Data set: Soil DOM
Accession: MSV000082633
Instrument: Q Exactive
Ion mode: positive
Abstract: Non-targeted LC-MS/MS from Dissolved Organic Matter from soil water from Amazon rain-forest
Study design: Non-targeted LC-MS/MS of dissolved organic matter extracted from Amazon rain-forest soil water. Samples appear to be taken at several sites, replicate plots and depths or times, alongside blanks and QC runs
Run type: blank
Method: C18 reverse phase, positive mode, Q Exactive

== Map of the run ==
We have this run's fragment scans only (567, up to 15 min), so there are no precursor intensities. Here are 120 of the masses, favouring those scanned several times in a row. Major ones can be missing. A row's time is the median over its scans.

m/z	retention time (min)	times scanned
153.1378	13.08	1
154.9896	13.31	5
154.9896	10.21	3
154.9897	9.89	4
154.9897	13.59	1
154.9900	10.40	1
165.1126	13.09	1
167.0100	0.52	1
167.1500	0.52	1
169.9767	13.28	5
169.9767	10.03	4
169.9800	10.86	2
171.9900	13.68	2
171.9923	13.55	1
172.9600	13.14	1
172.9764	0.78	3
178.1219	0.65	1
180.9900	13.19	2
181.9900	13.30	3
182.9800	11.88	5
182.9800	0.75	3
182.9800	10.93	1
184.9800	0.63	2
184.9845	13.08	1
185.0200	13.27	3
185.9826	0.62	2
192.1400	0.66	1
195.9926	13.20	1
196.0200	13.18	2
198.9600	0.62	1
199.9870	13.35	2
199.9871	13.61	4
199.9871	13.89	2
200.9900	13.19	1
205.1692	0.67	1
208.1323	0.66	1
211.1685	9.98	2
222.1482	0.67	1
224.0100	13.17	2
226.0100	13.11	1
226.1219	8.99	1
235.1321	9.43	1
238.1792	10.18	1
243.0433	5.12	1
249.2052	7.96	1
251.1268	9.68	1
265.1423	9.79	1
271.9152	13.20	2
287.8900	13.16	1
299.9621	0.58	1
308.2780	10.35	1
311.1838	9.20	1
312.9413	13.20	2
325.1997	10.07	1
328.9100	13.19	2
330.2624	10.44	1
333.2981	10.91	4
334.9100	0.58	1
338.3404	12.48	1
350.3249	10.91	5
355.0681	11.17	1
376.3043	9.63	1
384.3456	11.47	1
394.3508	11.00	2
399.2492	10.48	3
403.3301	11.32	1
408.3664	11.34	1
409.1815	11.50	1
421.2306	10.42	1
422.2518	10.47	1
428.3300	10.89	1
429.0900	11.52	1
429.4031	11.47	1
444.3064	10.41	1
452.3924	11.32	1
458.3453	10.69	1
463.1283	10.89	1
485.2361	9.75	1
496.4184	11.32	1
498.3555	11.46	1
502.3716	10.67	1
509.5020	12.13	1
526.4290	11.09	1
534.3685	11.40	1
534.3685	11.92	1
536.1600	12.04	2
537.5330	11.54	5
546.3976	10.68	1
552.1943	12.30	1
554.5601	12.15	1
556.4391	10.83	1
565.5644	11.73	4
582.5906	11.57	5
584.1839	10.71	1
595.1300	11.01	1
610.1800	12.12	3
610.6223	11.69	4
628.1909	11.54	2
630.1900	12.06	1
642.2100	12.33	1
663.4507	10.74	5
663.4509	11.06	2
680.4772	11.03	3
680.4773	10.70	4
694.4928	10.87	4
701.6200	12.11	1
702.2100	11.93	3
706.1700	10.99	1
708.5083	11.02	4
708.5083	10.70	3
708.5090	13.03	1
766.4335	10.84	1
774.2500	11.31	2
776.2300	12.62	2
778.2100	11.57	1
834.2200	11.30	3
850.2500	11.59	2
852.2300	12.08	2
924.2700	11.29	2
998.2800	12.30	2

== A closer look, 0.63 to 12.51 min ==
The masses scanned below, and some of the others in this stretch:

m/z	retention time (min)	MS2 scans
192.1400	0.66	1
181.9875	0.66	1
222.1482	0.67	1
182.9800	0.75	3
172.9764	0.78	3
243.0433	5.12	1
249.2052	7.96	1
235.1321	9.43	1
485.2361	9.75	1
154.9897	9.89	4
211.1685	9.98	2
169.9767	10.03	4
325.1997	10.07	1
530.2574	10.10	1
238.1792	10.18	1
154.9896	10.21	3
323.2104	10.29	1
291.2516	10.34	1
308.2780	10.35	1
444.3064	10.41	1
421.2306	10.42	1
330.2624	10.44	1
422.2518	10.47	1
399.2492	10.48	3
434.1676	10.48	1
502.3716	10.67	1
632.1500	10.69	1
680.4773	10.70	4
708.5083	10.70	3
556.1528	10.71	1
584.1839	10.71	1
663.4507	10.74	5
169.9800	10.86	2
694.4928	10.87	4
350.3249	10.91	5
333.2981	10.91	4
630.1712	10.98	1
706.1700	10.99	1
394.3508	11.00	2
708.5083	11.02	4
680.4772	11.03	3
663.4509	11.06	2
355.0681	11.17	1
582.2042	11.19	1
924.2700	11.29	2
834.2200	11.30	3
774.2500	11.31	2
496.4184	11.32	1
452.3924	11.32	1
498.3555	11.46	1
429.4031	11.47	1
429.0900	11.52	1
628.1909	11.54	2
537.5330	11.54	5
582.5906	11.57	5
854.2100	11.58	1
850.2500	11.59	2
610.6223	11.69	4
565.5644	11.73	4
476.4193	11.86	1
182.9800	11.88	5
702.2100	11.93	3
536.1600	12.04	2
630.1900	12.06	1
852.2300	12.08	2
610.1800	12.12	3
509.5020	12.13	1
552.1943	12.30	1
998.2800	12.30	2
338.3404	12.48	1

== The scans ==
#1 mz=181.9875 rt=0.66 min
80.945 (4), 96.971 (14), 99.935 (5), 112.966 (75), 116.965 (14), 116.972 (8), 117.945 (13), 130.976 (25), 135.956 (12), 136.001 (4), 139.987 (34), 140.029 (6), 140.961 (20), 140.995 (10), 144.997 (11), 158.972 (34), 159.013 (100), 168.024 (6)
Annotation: Reads as inorganic or metal-containing ion. Confidence 0.80.

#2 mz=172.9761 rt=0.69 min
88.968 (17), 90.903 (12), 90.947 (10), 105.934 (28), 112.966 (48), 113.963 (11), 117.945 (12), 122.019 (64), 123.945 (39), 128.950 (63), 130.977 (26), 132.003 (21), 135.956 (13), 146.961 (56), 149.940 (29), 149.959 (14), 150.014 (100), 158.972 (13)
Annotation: Reads as inorganic or metal-containing ion. Confidence 0.80.

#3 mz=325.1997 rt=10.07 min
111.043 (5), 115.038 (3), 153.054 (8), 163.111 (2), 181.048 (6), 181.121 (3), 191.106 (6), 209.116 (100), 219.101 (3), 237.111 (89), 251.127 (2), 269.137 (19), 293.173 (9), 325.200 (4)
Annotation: Fragment formulas: 237.111 C13H17O4+, 209.116 C12H17O3+. Tentative composition C18H29O5+. Confidence 0.84.

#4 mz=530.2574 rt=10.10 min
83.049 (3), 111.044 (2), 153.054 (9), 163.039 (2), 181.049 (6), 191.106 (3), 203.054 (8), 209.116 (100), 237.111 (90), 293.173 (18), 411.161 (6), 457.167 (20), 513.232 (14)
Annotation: Formula only (level 4): C25H36O11, [M+NH4]+.

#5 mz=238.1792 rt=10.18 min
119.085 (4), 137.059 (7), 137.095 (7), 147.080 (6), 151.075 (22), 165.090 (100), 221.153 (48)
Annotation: Ion formula C14H24NO2+; adduct and structure open. Confidence 1.00.

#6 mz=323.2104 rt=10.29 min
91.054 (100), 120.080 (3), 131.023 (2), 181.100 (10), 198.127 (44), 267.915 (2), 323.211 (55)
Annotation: C21H27N2O+; most likely C21H26N2O as [M+H]+. No structure assigned. Confidence 0.99.
Structure candidates for C21H26N2O [M+H]+, most likely first: 35% 3-Cyclohexyl-1,1-dibenzylurea, O=C(NC1CCCCC1)N(Cc1ccccc1)Cc1ccccc1; 65% something else

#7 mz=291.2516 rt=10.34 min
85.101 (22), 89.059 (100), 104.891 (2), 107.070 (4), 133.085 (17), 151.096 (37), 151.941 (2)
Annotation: Ion formula C16H35O4+; adduct and structure open. Confidence 1.00.

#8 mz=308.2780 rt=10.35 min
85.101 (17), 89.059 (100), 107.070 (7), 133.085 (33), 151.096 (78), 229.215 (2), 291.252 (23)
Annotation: [M+NH4]+ of C16H34O4; a weak lead is 2-[2-(2-decoxyethoxy)ethoxy]ethanol, CCCCCCCCCCOCCOCCOCCO or something close to it. Confidence 0.56. Likely class: Organooxygen compounds.

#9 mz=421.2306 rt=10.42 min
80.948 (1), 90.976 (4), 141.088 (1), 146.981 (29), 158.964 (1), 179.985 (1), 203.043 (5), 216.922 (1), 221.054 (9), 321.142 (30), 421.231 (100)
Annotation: Assigned ions: 321.142 C12H27NaO6P+, 221.054 C6H15NaO5P+, 203.043 C6H13NaO4P+, 146.981 C2H5NaO4P+. C18H39NaO7P+; most likely C18H39O7P as [M+Na]+. No structure assigned. Confidence 1.00.
Structure candidates for C18H39O7P [M+Na]+, most likely first: 17% Tri(butoxyethyl)phosphate, CCCCOCCOP(=O)(OCCOCCCC)OCCOCCCC; 83% something else

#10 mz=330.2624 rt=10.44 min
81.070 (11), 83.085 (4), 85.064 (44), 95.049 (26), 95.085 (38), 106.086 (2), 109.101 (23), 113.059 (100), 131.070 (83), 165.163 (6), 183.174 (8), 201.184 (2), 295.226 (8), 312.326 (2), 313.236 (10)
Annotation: Peaks explained: 131.070 C6H11O3+, 113.059 C6H9O2+, 85.064 C5H9O+. Ion formula C18H36NO4+; adduct and structure open. Confidence 1.00.

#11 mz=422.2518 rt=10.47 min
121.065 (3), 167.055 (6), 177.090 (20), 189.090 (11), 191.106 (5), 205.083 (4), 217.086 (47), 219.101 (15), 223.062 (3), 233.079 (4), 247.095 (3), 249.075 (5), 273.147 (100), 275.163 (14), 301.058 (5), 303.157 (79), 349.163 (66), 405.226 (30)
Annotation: Fragment formulas: 349.163 C19H25O6+, 303.157 C18H23O4+, 273.147 C17H21O3+. C23H36NO6+; most likely C23H32O6 as [M+NH4]+. No structure assigned. Confidence 0.88.

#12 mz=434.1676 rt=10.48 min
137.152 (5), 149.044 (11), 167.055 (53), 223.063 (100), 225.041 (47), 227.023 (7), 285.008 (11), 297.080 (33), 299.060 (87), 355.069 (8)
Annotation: Reads as siloxane background ion. Confidence 0.95.

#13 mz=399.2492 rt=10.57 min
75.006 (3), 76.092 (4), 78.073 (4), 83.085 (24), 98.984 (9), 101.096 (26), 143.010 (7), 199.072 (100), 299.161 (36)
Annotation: Elutes with scan 9, and the two masses fit one molecule, C18H39O7P, as [M+Na]+ there and [M+H]+ here. [M+H]+ of Tri(butoxyethyl)phosphate (C18H39O7P); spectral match. CCCCOCCOP(=O)(OCCOCCCC)OCCOCCCC

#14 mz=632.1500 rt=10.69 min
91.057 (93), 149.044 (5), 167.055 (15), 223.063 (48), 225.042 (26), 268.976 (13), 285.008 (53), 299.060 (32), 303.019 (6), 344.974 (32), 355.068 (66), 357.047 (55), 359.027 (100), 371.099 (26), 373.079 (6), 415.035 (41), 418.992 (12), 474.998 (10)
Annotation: Reads as siloxane background ion. Confidence 0.95.

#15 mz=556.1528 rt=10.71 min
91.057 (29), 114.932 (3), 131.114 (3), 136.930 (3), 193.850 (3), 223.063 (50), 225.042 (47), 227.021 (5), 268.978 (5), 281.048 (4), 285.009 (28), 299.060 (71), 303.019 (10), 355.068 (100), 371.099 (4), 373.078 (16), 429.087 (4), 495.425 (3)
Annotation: Reads as siloxane background ion. Confidence 0.95.

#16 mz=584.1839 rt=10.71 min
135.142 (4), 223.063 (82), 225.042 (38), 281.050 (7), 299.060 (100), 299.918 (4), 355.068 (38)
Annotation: Reads as siloxane background ion. Confidence 0.95.

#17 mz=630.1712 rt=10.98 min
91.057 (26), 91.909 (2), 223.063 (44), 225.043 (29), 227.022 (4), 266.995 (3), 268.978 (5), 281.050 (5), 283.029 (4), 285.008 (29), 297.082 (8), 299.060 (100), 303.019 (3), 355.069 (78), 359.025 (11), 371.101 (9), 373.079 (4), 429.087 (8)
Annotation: Reads as siloxane background ion. Confidence 0.95.

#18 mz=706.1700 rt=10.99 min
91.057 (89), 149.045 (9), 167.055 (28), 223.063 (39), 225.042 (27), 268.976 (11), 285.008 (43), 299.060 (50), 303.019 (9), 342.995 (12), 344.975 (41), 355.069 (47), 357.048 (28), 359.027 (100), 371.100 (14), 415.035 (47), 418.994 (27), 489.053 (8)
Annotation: Reads as siloxane background ion. Confidence 0.95.

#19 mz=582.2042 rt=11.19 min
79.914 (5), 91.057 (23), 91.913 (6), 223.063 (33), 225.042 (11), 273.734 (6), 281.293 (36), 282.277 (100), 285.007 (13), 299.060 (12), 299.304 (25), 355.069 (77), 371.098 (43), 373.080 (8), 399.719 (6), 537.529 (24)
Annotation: Reads as siloxane background ion. Confidence 0.95.

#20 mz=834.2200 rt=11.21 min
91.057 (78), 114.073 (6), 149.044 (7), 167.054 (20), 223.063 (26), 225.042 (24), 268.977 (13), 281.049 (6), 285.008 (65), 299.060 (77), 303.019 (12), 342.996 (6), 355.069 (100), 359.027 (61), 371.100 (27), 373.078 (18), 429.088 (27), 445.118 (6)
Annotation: Reads as siloxane background ion. Confidence 0.95.

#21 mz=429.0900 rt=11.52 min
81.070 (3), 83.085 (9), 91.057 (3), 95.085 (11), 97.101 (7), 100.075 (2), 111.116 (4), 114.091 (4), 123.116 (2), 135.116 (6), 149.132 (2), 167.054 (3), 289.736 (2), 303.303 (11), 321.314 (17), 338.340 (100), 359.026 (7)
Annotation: No annotation.

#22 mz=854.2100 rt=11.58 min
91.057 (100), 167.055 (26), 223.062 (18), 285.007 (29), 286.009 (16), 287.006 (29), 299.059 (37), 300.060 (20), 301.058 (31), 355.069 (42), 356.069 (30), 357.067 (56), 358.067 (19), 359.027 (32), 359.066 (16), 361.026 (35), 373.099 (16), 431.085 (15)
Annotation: Reads as siloxane background ion. This scan alone may not settle the call. Confidence 0.93.

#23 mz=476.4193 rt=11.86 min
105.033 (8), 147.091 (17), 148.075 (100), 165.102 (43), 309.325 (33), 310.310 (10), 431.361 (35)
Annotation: C29H54N3O2+; most likely C29H50N2O2 as [M+NH4]+. No structure assigned. Confidence 0.80.
Structure candidates for C29H50N2O2 [M+NH4]+, most likely first: 22% CCCCCCCCCCCCCCCCCCCC(=O)NCCNC(=O)c1ccccc1 (in silico); 78% something else

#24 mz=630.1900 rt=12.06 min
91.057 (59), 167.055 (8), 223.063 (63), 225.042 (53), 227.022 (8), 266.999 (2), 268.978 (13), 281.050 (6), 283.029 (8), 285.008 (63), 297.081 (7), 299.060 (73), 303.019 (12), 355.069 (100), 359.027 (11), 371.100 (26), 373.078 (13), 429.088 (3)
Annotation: Reads as siloxane background ion. Confidence 0.95.

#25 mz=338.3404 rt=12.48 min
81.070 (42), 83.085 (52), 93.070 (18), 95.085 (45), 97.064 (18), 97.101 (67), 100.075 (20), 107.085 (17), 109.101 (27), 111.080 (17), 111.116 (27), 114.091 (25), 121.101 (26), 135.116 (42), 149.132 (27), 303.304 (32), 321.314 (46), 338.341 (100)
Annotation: C22H44NO+; most likely C22H43NO as [M+H]+. No structure assigned. Confidence 0.98. Likely class: Fatty Acyls.

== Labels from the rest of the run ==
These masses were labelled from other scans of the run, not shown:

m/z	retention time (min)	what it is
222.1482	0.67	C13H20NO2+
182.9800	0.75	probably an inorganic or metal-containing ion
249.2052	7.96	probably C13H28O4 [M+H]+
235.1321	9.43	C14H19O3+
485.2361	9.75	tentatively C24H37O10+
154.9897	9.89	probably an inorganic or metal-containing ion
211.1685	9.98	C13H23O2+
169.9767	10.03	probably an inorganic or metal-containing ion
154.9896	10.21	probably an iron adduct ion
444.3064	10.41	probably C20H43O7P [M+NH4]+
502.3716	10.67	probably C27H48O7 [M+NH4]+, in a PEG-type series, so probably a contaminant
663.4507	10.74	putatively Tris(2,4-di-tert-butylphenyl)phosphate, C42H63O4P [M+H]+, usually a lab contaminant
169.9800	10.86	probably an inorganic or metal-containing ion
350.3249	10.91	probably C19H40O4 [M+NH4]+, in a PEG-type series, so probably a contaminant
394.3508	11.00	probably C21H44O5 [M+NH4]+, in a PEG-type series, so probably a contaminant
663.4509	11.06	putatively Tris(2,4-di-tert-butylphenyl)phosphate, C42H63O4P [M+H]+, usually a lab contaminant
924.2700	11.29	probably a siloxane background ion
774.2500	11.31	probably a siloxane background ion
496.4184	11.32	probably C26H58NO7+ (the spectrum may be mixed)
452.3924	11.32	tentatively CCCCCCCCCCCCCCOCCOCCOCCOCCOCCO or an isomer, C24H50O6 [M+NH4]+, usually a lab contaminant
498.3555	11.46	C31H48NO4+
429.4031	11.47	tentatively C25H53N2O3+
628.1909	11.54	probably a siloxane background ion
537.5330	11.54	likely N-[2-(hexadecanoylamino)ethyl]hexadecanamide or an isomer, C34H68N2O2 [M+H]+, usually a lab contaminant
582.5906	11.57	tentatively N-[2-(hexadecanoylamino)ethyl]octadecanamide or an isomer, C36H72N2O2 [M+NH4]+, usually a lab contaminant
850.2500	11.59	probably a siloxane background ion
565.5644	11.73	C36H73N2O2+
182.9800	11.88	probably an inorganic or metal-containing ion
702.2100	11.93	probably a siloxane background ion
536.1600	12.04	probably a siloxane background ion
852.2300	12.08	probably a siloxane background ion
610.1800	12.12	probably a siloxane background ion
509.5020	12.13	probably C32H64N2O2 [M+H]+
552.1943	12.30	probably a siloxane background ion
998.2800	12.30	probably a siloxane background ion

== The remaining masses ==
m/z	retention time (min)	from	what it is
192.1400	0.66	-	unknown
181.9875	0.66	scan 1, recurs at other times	probably an inorganic or metal-containing ion (perhaps background, or a peak's tail)
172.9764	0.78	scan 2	probably an inorganic or metal-containing ion
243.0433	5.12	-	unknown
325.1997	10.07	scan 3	tentatively C18H29O5+
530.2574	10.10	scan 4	probably C25H36O11 [M+NH4]+
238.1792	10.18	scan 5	C14H24NO2+
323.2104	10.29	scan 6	probably C21H26N2O [M+H]+
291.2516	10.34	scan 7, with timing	probably [M+H]+ of the molecule that gives 308.2780 (tentatively 2-[2-(2-decoxyethoxy)ethoxy]ethanol or an isomer), usually a lab contaminant
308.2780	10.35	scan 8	tentatively 2-[2-(2-decoxyethoxy)ethoxy]ethanol or an isomer, C16H34O4 [M+NH4]+, usually a lab contaminant
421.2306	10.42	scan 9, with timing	probably [M+Na]+ of the molecule that gives 399.2492 (putatively Tri(butoxyethyl)phosphate), usually a lab contaminant
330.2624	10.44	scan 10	C18H36NO4+
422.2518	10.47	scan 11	probably C23H32O6 [M+NH4]+
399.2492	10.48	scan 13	putatively Tri(butoxyethyl)phosphate, C18H39O7P [M+H]+, usually a lab contaminant
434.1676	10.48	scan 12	probably a siloxane background ion
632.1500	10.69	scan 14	probably a siloxane background ion
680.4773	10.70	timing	probably [M+NH4]+ of the molecule that gives 663.4507 (putatively Tris(2,4-di-tert-butylphenyl)phosphate), usually a lab contaminant
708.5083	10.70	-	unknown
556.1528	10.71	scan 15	probably a siloxane background ion
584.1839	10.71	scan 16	probably a siloxane background ion
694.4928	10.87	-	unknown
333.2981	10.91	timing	probably [M+H]+ of the molecule that gives 350.3249 (C19H40O4), in a PEG-type series, so probably a contaminant
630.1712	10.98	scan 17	probably a siloxane background ion
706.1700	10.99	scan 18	probably a siloxane background ion
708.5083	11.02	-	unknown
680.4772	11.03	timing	probably [M+NH4]+ of the molecule that gives 663.4509 (putatively Tris(2,4-di-tert-butylphenyl)phosphate), usually a lab contaminant
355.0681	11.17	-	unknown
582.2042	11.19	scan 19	probably a siloxane background ion
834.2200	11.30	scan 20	probably a siloxane background ion
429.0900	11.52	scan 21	unknown
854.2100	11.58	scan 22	probably a siloxane background ion
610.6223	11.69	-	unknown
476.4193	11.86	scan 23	probably C29H50N2O2 [M+NH4]+
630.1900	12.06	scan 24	probably a siloxane background ion
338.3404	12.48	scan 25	probably C22H43NO [M+H]+

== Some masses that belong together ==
- At 10.35 min, 2 masses probably come from one molecule, tentatively 2-[2-(2-decoxyethoxy)ethoxy]ethanol or an isomer (C16H34O4), usually a lab contaminant: 308.2780 [M+NH4]+ and 291.2516 [M+H]+.
- At 10.48 min, 2 masses probably come from one molecule, putatively Tri(butoxyethyl)phosphate (C18H39O7P), usually a lab contaminant: 399.2492 [M+H]+ and 421.2306 [M+Na]+.
- At 10.74 min, 2 masses probably come from one molecule, putatively Tris(2,4-di-tert-butylphenyl)phosphate (C42H63O4P), usually a lab contaminant: 663.4507 [M+H]+ and 680.4773 [M+NH4]+.
- At 10.91 min, 2 masses probably come from one molecule, C19H40O4, in a PEG-type series, so probably a contaminant: 350.3249 [M+NH4]+ and 333.2981 [M+H]+.
- At 11.06 min, 2 masses probably come from one molecule, putatively Tris(2,4-di-tert-butylphenyl)phosphate (C42H63O4P), usually a lab contaminant: 663.4509 [M+H]+ and 680.4772 [M+NH4]+.